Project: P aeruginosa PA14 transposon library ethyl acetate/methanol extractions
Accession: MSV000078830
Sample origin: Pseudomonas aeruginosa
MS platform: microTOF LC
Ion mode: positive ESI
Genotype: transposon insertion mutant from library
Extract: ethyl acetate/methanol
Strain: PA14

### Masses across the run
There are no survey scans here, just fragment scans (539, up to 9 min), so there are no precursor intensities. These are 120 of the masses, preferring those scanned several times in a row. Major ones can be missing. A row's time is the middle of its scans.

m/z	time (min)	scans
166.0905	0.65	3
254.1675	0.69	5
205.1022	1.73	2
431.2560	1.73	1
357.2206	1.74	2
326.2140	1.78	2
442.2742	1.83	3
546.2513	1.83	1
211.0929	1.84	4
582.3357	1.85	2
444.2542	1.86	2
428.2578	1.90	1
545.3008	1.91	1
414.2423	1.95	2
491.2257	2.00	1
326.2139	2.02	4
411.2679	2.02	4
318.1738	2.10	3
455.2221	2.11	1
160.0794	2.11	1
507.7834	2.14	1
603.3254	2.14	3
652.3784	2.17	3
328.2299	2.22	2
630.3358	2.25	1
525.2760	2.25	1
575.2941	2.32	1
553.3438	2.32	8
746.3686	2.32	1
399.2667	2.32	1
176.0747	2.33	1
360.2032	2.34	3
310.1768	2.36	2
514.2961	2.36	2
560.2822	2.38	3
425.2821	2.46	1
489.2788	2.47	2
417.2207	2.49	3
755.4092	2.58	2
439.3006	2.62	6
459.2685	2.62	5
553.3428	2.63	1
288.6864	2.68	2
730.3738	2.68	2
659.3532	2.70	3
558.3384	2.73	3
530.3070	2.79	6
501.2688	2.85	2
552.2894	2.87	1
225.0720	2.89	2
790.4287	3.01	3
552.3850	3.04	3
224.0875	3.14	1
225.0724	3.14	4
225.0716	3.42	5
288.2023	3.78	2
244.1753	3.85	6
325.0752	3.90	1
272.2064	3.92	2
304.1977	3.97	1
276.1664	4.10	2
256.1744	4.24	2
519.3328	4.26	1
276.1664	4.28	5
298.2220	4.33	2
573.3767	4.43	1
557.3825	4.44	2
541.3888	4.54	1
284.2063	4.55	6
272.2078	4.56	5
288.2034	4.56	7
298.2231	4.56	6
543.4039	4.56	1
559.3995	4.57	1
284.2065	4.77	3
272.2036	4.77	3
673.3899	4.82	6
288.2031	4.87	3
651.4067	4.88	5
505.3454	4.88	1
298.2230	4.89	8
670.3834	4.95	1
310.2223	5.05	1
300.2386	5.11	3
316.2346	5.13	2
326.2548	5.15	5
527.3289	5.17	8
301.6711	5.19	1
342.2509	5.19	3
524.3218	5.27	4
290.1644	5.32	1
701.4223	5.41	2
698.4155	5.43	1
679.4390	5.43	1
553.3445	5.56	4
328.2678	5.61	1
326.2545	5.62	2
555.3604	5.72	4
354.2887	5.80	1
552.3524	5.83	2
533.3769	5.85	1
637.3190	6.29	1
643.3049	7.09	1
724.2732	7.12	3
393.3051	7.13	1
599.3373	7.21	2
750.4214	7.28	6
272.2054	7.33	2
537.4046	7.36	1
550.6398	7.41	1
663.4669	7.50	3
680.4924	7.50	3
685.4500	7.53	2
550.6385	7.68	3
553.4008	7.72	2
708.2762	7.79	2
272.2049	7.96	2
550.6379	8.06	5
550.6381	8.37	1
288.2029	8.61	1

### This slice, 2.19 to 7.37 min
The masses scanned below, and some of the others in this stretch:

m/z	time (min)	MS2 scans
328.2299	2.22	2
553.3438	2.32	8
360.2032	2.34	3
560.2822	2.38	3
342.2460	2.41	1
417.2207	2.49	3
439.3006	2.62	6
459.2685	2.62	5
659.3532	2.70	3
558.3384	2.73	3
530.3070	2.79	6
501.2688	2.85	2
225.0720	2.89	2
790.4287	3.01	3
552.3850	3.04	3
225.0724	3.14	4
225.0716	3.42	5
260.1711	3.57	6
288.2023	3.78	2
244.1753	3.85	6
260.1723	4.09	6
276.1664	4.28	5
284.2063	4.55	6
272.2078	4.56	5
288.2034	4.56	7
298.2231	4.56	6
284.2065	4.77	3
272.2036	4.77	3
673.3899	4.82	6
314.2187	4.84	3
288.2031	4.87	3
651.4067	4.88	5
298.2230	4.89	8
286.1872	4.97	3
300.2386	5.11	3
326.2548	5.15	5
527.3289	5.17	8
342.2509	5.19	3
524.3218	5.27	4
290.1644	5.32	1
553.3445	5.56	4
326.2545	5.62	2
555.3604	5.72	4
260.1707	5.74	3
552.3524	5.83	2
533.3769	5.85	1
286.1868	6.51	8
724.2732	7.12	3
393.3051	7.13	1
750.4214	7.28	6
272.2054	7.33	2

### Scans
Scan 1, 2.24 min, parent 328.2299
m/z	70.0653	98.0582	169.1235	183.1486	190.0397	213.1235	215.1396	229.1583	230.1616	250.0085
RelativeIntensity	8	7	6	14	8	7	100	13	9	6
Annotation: Tentative composition C21H30NO2+. The call may need more than this one scan. Much of the strong signal is not assigned to this ion.

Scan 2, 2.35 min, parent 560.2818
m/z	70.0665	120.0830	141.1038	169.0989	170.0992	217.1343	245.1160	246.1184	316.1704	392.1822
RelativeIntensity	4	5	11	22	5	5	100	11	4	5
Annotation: Likely CC(N)C(=O)N1CCCC1C(=O)NC(Cc1ccccc1)C(=O)N1CCCC1C(=O)NC(CCC(=O)O)C(=O)O or a close isomer (C27H37N5O8, [M+H]+). (p = 0.75).
Peak assignments:
  70.0665: C4H8N+
  141.1038: C7H13N2O+
  169.0989: C8H13N2O2+
  217.1343: C13H17N2O+

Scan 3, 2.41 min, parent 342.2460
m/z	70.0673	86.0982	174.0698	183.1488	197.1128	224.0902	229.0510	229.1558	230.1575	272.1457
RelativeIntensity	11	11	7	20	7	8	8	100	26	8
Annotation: Tentative composition C22H32NO2+. This scan alone may not settle the call. Much of the strong signal is not assigned to this ion.

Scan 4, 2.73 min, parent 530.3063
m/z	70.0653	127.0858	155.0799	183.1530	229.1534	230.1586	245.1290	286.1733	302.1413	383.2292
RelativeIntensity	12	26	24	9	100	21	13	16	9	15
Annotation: Tentatively CCC(C)C(NC(=O)C1CCCN1C(=O)CNC(=O)C1CCCN1C(=O)C(N)Cc1ccccc1)C(=O)O or a related isomer (C27H39N5O6, [M+H]+). (p = 0.52).
Peak assignments:
  70.0653: C4H8N+
  127.0858: C6H11N2O+
  229.1534: C11H21N2O3+
  245.1290: C14H17N2O2+
  302.1413: C17H20NO4+
Candidates for C27H39N5O6 [M+H]+, with the chance of each:
  CCC(C)C(NC(=O)C1CCCN1C(=O)CNC(=O)C1CCCN1C(=O)C(N)Cc1ccccc1)C(=O)O (36%)
  CC(C)CC(NC(=O)C1CCCN1C(=O)CNC(=O)C1CCCN1C(=O)C(N)Cc1ccccc1)C(=O)O (in silico) (8%)
  CCC(C)C(NC(=O)C1CCCN1C(=O)C(Cc1ccccc1)NC(=O)C1CCCN1C(=O)CN)C(=O)O (4%)
  none of these (52%)

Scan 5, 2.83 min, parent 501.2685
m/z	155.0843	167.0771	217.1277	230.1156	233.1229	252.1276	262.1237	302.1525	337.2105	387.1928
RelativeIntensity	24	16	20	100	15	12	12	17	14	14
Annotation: Tentative composition C21H37N6O8+. The call may need more than this one scan. (p = 0.62).
Peak assignments:
  155.0843: C12H11+
  217.1277: C8H17N4O3+
  233.1229: C8H17N4O4+
  252.1276: C7H18N5O5+
  262.1237: C18H16NO+

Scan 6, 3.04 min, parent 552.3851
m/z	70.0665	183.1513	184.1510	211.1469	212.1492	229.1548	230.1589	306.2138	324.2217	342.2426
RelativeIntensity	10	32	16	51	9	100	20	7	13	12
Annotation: Likely formula C28H49N5O6 ([M+H]+, ion C28H50N5O6+). (p = 0.77).
Peak assignments:
  70.0665: C4H8N+
  183.1513: C10H19N2O+
  211.1469: C16H19+
  229.1548: C11H21N2O3+
  306.2138: C12H28N5O4+
  324.2217: C12H30N5O5+
Candidates for C28H49N5O6 [M+H]+, with the chance of each:
  CC(C)CC(N)C(=O)N1CCCC1C(=O)NC(CC(C)C)C(=O)N1CCCC1C(=O)NC(CC(C)C)C(=O)O (15%)
  CCC(C)C(N)C(=O)N1CCCC1C(=O)NC(C(=O)N1CCCC1C(=O)NC(C(=O)O)C(C)CC)C(C)CC (in silico) (3%)
  none of these (82%)

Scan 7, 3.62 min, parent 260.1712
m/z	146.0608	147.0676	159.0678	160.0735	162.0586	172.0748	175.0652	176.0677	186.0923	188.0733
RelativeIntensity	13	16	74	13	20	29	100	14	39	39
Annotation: Likely calcium adduct ion: CaC15H26N+. (p = 0.82)

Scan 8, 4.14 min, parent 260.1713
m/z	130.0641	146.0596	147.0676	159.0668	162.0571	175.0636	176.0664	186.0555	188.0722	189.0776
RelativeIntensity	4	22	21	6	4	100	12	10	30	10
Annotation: Likely calcium adduct ion: CaC15H26N+. This scan alone may not settle the call. (p = 0.70)

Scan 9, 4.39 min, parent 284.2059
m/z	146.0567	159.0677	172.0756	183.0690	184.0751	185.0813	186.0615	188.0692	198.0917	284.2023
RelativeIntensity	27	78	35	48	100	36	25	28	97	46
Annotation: Likely calcium adduct ion: CaC15H32O2+. This scan alone may not settle the call. (p = 0.66)

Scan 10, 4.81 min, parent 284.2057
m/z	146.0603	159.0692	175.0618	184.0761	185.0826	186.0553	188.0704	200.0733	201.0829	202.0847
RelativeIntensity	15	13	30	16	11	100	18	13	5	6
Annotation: Likely calcium adduct ion: CaC13H30N3O+. (p = 0.91)

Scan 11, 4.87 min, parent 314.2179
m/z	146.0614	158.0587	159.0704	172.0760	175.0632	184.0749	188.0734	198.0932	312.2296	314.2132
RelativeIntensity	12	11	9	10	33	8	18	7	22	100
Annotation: Likely magnesium adduct ion: MgC16H31N2ONa+. (p = 0.61)

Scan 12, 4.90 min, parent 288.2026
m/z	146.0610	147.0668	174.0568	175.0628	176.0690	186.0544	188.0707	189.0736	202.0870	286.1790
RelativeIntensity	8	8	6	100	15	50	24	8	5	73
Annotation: Likely calcium adduct ion: CaC17H30N+. (p = 0.56)

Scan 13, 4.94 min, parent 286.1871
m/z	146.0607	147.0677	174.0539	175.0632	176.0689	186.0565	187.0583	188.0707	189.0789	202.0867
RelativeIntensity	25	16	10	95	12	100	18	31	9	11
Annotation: Likely calcium adduct ion: CaC15H29NNa+. (p = 0.79)

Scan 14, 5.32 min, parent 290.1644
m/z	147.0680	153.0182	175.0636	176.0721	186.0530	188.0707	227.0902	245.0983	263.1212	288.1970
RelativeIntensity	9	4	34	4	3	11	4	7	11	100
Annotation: Tentative composition C14H20N5O2+. Much of the strong signal is not assigned to this ion.

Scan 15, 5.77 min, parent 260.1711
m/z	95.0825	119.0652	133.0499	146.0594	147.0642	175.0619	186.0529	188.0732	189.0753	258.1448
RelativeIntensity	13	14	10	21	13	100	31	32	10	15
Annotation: Likely calcium adduct ion: CaC15H26N+. This scan alone may not settle the call. (p = 0.69)

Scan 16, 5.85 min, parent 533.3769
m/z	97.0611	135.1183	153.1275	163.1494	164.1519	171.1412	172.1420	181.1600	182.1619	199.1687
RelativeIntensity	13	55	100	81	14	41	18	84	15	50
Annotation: Likely formula C28H52O9 ([M+H]+, ion C28H53O9+). (p = 0.98). Class: Fatty Acyls.
Peak assignments:
  135.1183: C10H15+
  153.1275: C10H17O+
  163.1494: C12H19+
  181.1600: C12H21O+
  199.1687: C12H23O2+

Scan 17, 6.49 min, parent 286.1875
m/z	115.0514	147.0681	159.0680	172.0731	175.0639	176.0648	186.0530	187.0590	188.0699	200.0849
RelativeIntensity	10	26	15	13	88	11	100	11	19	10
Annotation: Likely calcium adduct ion: CaC17H28N+. This scan alone may not settle the call. (p = 0.65)

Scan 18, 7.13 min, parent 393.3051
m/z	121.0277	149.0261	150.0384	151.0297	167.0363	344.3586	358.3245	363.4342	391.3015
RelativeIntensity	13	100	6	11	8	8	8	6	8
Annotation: Tentative composition C24H41O4+. This scan alone may not settle the call. Much of the strong signal is not assigned to this ion.

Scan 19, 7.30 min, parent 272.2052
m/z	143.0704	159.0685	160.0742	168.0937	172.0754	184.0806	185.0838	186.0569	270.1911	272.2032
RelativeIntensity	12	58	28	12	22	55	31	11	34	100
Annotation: Likely formula C18H25NO ([M+H]+, ion C18H26NO+).

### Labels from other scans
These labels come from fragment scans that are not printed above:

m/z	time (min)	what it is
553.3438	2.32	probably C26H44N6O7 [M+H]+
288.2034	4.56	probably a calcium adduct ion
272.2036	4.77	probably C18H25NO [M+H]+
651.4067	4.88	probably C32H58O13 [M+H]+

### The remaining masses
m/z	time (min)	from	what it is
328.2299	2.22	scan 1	tentatively C21H30NO2+ (the spectrum may be mixed)
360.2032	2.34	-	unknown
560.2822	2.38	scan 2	likely CC(N)C(=O)N1CCCC1C(=O)NC(Cc1ccccc1)C(=O)N1CCCC1C(=O)NC(CCC(=O)O)C(=O)O or an isomer, C27H37N5O8 [M+H]+
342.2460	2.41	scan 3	tentatively C22H32NO2+ (the spectrum may be mixed)
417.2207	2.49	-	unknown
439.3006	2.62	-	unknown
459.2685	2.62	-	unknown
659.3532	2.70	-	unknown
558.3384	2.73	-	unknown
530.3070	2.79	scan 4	tentatively CCC(C)C(NC(=O)C1CCCN1C(=O)CNC(=O)C1CCCN1C(=O)C(N)Cc1ccccc1)C(=O)O or an isomer, C27H39N5O6 [M+H]+
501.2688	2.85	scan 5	tentatively C21H37N6O8+
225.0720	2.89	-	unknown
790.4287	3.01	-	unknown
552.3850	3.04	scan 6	probably C28H49N5O6 [M+H]+
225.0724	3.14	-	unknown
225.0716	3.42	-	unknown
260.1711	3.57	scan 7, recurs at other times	probably a calcium adduct ion (perhaps background, or a peak's tail)
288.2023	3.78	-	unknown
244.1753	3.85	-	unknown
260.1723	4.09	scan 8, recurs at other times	probably a calcium adduct ion (perhaps background, or a peak's tail)
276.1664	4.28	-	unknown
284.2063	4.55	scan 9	probably a calcium adduct ion
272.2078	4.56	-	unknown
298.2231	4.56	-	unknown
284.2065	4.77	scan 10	probably a calcium adduct ion
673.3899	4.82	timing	probably [M+Na]+ of the molecule that gives 651.4067 (C32H58O13)
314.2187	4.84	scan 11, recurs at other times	probably a magnesium adduct ion (perhaps background, or a peak's tail)
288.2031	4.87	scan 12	probably a calcium adduct ion
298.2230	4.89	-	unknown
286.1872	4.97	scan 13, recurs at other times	probably a calcium adduct ion (perhaps background, or a peak's tail)
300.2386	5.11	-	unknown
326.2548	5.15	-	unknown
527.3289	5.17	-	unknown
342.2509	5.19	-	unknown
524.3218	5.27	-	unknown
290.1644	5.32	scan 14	tentatively C14H20N5O2+ (the spectrum may be mixed)
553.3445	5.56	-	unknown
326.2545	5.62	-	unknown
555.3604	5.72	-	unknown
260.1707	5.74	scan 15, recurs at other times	probably a calcium adduct ion (perhaps background, or a peak's tail)
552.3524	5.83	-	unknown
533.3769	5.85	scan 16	probably C28H52O9 [M+H]+
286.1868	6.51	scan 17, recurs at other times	probably a calcium adduct ion (perhaps background, or a peak's tail)
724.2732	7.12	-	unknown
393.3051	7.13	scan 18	tentatively C24H41O4+ (the spectrum may be mixed)
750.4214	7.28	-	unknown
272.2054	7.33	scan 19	probably C18H25NO [M+H]+

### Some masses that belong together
- At 4.88 min, 2 masses probably come from one molecule, C32H58O13: 651.4067 [M+H]+ and 673.3899 [M+Na]+.